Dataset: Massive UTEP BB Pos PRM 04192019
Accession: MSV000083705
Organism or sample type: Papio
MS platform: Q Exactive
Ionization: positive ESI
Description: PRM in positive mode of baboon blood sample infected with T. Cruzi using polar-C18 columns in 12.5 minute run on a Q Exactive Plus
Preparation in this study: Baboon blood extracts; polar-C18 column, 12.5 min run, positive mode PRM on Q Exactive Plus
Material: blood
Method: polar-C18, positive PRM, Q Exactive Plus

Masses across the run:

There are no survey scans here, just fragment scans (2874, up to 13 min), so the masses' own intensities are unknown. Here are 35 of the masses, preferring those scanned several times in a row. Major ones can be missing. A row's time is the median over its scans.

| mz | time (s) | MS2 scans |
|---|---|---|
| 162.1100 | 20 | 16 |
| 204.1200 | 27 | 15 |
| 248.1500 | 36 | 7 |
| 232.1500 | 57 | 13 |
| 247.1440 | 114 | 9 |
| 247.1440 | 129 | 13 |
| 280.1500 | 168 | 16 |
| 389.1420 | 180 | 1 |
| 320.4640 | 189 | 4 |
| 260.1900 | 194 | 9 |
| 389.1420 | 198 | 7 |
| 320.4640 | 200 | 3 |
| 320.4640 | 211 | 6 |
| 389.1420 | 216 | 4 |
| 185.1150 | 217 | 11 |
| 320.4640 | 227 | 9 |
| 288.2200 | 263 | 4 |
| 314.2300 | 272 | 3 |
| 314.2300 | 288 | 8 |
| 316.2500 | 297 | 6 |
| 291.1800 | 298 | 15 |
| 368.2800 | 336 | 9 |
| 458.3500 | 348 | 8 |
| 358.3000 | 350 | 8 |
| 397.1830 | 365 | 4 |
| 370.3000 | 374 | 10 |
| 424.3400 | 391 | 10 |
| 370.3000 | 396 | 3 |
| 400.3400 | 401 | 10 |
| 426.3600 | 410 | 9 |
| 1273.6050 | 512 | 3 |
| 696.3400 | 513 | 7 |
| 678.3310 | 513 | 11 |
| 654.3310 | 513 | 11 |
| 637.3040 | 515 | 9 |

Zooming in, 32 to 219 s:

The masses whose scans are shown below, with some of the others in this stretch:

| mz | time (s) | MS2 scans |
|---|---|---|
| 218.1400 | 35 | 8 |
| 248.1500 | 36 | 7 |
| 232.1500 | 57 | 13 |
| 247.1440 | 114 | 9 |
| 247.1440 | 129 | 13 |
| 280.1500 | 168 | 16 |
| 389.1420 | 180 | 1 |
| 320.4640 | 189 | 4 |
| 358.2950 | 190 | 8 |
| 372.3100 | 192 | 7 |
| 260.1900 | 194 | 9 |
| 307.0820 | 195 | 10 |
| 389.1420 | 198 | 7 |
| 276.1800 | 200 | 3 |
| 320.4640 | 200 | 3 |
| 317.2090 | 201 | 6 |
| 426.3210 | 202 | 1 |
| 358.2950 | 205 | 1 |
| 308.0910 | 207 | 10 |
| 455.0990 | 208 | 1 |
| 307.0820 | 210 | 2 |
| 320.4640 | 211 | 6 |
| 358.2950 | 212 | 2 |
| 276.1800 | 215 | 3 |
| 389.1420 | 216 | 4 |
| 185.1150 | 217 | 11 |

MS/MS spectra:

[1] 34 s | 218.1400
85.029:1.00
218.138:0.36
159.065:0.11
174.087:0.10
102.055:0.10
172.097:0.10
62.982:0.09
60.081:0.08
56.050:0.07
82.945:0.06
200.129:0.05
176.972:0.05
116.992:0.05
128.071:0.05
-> Formula C10H19NO4, ion [M+H]+. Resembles Propionylcarnitine (CCC(=O)OC(CC(=O)[O-])C[N+](C)(C)C) but not peak for peak; possibly an isomer. In shorthand, CAR 3:0. Belongs to Lipids and lipid-like molecules / Fatty Acyls.
Peak assignments:
  60.081 C3H10N+ loss of C7H10O4
  85.029 C4H5O2+ loss of C6H15NO2
  159.065 C7H11O4+ loss of C3H9N
  218.138 C10H20NO4+ (precursor)

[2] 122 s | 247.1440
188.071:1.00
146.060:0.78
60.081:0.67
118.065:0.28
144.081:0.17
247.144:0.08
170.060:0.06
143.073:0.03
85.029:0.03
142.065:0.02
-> Hypaphorine, C14H18N2O2, [M+H]+, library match (level 2). SMILES c1(CC(C(=O)[O-])[N+](C)(C)C)c[nH]c2ccccc12. Belongs to Carboxylic acids and derivatives.
Peak assignments:
  60.081 C3H10N+ protonated trimethylamine
  118.065 C8H8N+ loss of C6H11NO2
  142.065 C10H8N+ loss of C4H11NO2
  144.081 C10H10N+ loss of C4H9NO2
  146.060 C9H8NO+ loss of C5H11NO
  170.060 C11H8NO+
  188.071 C11H10NO2+ loss of C3H9N
  247.144 C14H19N2O2+ (precursor)

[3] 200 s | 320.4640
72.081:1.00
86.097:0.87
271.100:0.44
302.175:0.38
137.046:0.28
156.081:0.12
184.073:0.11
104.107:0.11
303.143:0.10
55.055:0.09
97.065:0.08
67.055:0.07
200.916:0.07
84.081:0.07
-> Low-mass fragments fit 104.107 C5H14NO+, 86.097 C5H12N+, 84.081 C5H10N+, 72.081 C4H10N+, 67.055 C5H7+, 55.055 C4H7+.

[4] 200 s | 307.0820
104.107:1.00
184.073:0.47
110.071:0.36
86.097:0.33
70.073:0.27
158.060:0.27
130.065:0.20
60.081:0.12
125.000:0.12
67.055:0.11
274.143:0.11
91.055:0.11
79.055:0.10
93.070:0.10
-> Low-mass fragments fit 104.107 C5H14NO+, 93.070 C7H9+, 91.055 C7H7+, 86.097 C5H12N+, 79.055 C6H7+, 67.055 C5H7+, 60.081 C3H10N+.

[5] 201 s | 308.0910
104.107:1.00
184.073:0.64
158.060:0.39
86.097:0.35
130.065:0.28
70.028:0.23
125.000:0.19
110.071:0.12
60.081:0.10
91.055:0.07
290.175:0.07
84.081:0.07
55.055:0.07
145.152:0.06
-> Low-mass fragments fit 104.107 C5H14NO+, 91.055 C7H7+, 86.097 C5H12N+, 84.081 C5H10N+, 70.028 C3H4NO+, 60.081 C3H10N+, 55.055 C4H7+. Formula candidates: C10H18N3O6S+ 0.18.

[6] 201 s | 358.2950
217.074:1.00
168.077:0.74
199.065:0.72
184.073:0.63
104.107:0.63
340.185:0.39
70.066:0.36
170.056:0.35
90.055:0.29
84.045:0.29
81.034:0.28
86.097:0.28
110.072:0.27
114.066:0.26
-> Low-mass fragments fit 104.107 C5H14NO+, 90.055 C3H8NO2+, 86.097 C5H12N+, 84.045 C4H6NO+, 70.066 C4H8N+.

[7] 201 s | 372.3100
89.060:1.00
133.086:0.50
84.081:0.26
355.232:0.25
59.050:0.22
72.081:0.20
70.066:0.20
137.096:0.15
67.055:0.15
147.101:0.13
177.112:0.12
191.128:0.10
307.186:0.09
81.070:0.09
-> Best ion formula, uncertain: C21H42NO4+.
Peak assignments:
  59.050 C3H7O+
  67.055 C5H7+
  70.066 C4H8N+
  72.081 C4H10N+
  81.070 C6H9+
  84.081 C5H10N+
  137.096 C9H13O+
  147.101 C7H15O3+
  191.128 C9H19O4+ loss of C12H23N

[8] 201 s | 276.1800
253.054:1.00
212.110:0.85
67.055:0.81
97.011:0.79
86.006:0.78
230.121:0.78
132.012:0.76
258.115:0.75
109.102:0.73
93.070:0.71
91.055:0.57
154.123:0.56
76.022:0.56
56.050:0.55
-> Ion formula C13H26NO5+; adduct and structure open. This scan alone may not settle the call.

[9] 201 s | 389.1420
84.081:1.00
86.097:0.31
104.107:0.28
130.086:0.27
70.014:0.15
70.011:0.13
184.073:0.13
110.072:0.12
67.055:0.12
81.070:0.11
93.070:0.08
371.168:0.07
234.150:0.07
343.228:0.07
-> Low-mass fragments fit 104.107 C5H14NO+, 86.097 C5H12N+, 84.081 C5H10N+, 81.070 C6H9+, 67.055 C5H7+.

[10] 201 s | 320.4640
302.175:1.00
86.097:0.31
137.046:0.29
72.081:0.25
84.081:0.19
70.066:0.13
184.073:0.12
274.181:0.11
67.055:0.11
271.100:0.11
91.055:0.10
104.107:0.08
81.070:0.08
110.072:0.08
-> Low-mass fragments fit 104.107 C5H14NO+, 91.055 C7H7+, 86.097 C5H12N+, 84.081 C5H10N+, 81.070 C6H9+, 72.081 C4H10N+, 70.066 C4H8N+, 67.055 C5H7+.

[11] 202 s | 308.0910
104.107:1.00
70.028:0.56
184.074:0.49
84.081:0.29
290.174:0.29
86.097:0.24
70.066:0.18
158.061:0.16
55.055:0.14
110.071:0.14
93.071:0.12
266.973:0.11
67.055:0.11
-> Formula candidates: C18H14NO4+ 0.65; C10H18N3O6S+ 0.14. If C18H14NO4+: assigned product ions: 158.061 C10H8NO+, 70.028 C3H4NO+, 67.055 C5H7+, 55.055 C4H7+.

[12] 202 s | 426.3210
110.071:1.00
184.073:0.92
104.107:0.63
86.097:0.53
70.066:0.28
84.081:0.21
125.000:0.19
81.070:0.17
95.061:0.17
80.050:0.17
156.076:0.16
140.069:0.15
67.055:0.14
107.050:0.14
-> Low-mass fragments fit 104.107 C5H14NO+, 95.061 C5H7N2+, 86.097 C5H12N+, 84.081 C5H10N+, 81.070 C6H9+, 80.050 C5H6N+, 70.066 C4H8N+, 67.055 C5H7+.

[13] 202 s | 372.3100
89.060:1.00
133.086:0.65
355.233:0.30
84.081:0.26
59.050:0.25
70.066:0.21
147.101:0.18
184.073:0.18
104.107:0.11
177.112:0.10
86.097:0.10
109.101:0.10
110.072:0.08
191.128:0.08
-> Best ion formula, uncertain: C21H42NO4+.
Peak assignments:
  59.050 C3H7O+
  70.066 C4H8N+
  84.081 C5H10N+
  86.097 C5H12N+
  104.107 C5H14NO+
  109.101 C8H13+
  147.101 C7H15O3+
  191.128 C9H19O4+ loss of C12H23N

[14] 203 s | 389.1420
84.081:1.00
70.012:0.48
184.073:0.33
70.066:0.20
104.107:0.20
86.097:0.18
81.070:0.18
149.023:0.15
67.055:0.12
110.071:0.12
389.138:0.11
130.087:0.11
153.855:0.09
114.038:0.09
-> Low-mass fragments fit 104.107 C5H14NO+, 86.097 C5H12N+, 84.081 C5H10N+, 81.070 C6H9+, 70.066 C4H8N+, 67.055 C5H7+.

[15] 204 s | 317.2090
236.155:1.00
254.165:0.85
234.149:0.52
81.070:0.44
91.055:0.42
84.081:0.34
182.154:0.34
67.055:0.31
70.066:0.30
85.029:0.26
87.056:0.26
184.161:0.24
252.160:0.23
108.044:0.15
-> Low-mass fragments fit 91.055 C7H7+, 87.056 C3H7N2O+, 85.029 C4H5O2+, 84.081 C5H10N+, 81.070 C6H9+, 70.066 C4H8N+, 67.055 C5H7+.

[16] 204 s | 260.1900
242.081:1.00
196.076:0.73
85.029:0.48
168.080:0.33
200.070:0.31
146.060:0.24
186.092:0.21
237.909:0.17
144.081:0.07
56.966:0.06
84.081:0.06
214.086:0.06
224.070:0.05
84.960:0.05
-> Low-mass fragments fit 84.081 C5H10N+.

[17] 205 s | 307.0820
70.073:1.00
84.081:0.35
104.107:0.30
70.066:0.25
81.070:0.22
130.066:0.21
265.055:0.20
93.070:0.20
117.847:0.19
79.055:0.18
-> Low-mass fragments fit 130.066 C9H8N+, 104.107 C5H14NO+, 93.070 C7H9+, 84.081 C5H10N+, 81.070 C6H9+, 79.055 C6H7+, 70.066 C4H8N+.

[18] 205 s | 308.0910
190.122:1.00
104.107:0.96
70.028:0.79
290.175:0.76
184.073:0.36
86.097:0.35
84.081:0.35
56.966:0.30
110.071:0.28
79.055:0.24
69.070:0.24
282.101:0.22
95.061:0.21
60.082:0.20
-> Low-mass fragments fit 104.107 C5H14NO+, 95.061 C5H7N2+, 86.097 C5H12N+, 84.081 C5H10N+, 79.055 C6H7+, 70.028 C3H4NO+, 69.070 C5H9+, 60.082 C3H10N+. Formula candidates: C13H15ClN5O2+ 0.47.

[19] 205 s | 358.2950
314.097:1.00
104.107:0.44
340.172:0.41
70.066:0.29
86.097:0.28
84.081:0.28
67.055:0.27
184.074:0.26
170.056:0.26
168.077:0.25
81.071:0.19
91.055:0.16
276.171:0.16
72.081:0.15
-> Best ion formula, uncertain: C20H40NO4+. This scan alone may not settle the call.

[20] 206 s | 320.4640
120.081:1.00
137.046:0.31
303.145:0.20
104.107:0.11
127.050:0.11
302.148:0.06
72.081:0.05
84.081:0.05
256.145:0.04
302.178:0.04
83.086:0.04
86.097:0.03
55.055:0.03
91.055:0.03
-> Low-mass fragments fit 120.081 C8H10N+, 104.107 C5H14NO+, 72.081 C4H10N+.

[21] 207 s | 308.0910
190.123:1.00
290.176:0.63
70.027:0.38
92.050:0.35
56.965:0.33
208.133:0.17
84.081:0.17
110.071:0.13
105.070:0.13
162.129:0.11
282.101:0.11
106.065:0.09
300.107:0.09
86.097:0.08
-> Best ion formula, uncertain: C17H11N5Na+. This scan alone may not settle the call.

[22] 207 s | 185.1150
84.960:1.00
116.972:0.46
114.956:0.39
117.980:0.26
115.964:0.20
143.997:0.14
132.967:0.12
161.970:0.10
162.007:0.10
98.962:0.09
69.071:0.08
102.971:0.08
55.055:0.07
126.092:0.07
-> Likely inorganic or metal-containing ion. This scan alone may not settle the call.

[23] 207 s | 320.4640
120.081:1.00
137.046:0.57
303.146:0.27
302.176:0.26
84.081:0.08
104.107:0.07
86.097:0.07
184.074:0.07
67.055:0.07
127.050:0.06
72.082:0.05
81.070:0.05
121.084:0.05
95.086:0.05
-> Low-mass fragments fit 104.107 C5H14NO+, 95.086 C7H11+, 86.097 C5H12N+, 84.081 C5H10N+, 81.070 C6H9+, 72.082 C4H10N+, 67.055 C5H7+.

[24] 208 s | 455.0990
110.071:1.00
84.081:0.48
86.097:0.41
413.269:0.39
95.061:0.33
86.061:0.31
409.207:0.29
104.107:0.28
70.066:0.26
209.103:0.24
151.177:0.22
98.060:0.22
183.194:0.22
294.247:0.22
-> Low-mass fragments fit 104.107 C5H14NO+, 95.061 C5H7N2+, 86.097 C5H12N+, 86.061 C4H8NO+, 84.081 C5H10N+, 70.066 C4H8N+.

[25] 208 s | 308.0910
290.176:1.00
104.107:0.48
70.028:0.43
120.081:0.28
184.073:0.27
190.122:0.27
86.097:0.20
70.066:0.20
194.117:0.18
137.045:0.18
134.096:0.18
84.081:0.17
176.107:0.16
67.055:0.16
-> Best ion formula, uncertain: C17H11N5Na+. This scan alone may not settle the call.

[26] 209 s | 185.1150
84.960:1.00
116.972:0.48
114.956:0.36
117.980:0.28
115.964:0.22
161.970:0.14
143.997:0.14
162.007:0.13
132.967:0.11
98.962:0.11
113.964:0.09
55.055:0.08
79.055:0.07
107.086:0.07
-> Likely inorganic or metal-containing ion. This scan alone may not settle the call.

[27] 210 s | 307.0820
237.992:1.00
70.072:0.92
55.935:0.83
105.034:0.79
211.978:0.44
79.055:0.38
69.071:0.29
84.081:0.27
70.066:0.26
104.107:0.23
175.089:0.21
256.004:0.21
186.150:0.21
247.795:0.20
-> Low-mass fragments fit 104.107 C5H14NO+, 84.081 C5H10N+, 79.055 C6H7+, 70.066 C4H8N+, 69.071 C5H9+.

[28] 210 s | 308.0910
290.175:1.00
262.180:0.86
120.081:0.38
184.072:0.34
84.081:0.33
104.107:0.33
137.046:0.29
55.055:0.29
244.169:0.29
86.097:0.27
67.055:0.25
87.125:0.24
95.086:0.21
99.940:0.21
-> Low-mass fragments fit 120.081 C8H10N+, 104.107 C5H14NO+, 95.086 C7H11+, 86.097 C5H12N+, 84.081 C5H10N+, 67.055 C5H7+, 55.055 C4H7+.

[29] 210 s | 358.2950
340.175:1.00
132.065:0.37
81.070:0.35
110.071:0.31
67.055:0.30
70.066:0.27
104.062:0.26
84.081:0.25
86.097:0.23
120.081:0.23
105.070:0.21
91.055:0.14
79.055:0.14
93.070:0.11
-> Best ion formula, uncertain: C20H40NO4+. This scan alone may not settle the call.
Peak assignments:
  67.055 C5H7+
  70.066 C4H8N+
  79.055 C6H7+
  81.070 C6H9+
  84.081 C5H10N+
  86.097 C5H12N+
  91.055 C7H7+
  93.070 C7H9+
  105.070 C8H9+
  120.081 C8H10N+
  132.065 C5H10NO3+

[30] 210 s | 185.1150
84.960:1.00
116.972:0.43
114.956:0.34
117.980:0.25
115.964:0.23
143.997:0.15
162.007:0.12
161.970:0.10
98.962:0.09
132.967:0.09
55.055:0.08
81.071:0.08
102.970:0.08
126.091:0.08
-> Likely inorganic or metal-containing ion. This scan alone may not settle the call.

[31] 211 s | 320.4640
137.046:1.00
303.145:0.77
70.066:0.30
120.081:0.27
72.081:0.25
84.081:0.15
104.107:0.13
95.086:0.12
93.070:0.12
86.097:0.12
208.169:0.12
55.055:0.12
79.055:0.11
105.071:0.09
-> Low-mass fragments fit 120.081 C8H10N+, 105.071 C8H9+, 104.107 C5H14NO+, 95.086 C7H11+, 93.070 C7H9+, 86.097 C5H12N+, 84.081 C5H10N+, 79.055 C6H7+, 72.081 C4H10N+, 70.066 C4H8N+, 55.055 C4H7+.

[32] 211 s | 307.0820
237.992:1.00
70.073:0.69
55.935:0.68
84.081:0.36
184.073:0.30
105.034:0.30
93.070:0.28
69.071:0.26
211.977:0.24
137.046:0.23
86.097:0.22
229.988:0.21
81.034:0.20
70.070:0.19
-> Low-mass fragments fit 93.070 C7H9+, 86.097 C5H12N+, 84.081 C5H10N+, 69.071 C5H9+.

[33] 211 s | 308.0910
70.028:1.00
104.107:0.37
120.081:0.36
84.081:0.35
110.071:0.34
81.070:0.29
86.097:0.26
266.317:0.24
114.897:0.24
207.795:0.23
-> Best ion formula, uncertain: C17H11N5Na+. This scan alone may not settle the call.

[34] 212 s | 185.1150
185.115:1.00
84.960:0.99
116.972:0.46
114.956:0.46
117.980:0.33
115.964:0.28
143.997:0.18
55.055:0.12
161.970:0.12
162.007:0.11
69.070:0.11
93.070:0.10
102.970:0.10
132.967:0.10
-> Likely inorganic or metal-containing ion. This scan alone may not settle the call.

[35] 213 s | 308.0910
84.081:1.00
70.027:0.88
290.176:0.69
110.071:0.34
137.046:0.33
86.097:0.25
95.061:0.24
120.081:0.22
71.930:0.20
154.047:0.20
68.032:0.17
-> Best ion formula, uncertain: C17H11N5Na+. This scan alone may not settle the call.

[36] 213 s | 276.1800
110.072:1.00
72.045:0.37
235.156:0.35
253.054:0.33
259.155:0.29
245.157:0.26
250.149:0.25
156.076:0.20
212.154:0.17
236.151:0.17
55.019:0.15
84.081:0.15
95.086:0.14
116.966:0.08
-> Ion formula C13H26NO5+; adduct and structure open. This scan alone may not settle the call.
Peak assignments:
  55.019 C3H3O+
  72.045 C3H6NO+
  84.081 C5H10N+ loss of C8H16O5
  95.086 C7H11+ loss of C6H15NO5
  235.156 C11H23O5+ loss of C2H3N
  236.151 C10H22NO5+ loss of C3H4
  259.155 C13H23O5+ loss of NH3

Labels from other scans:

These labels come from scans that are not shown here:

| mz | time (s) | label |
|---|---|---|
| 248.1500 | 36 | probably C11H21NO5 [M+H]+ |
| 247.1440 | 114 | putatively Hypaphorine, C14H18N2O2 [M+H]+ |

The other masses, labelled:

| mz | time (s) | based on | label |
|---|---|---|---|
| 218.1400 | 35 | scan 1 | tentatively Propionylcarnitine or an isomer, C10H19NO4 [M+H]+ |
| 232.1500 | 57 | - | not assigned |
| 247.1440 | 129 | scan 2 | putatively Hypaphorine, C14H18N2O2 [M+H]+ |
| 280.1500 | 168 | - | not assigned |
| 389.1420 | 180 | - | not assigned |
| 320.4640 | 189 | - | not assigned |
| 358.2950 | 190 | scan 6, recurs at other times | not assigned (perhaps background, or a peak's tail) |
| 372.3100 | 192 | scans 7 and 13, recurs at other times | tentatively C21H42NO4+ (perhaps background, or a peak's tail) |
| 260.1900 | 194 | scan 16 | not assigned |
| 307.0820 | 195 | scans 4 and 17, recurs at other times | not assigned (perhaps background, or a peak's tail) |
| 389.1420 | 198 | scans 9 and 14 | not assigned |
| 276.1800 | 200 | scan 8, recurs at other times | probably C13H26NO5+ (perhaps background, or a peak's tail) |
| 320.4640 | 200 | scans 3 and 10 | not assigned |
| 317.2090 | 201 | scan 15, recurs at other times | not assigned (perhaps background, or a peak's tail) |
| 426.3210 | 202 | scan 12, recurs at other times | not assigned (perhaps background, or a peak's tail) |
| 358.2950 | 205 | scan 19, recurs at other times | tentatively C20H40NO4+ (perhaps background, or a peak's tail) |
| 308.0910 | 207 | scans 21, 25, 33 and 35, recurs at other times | tentatively C17H11N5Na+ (perhaps background, or a peak's tail) |
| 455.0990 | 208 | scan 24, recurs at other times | not assigned (perhaps background, or a peak's tail) |
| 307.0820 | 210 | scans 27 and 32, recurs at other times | not assigned (perhaps background, or a peak's tail) |
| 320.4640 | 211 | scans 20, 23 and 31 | not assigned |
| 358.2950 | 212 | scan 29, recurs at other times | tentatively C20H40NO4+ (perhaps background, or a peak's tail) |
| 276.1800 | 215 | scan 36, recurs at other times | probably C13H26NO5+ (perhaps background, or a peak's tail) |
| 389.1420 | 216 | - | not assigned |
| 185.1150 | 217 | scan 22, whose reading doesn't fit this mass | not assigned |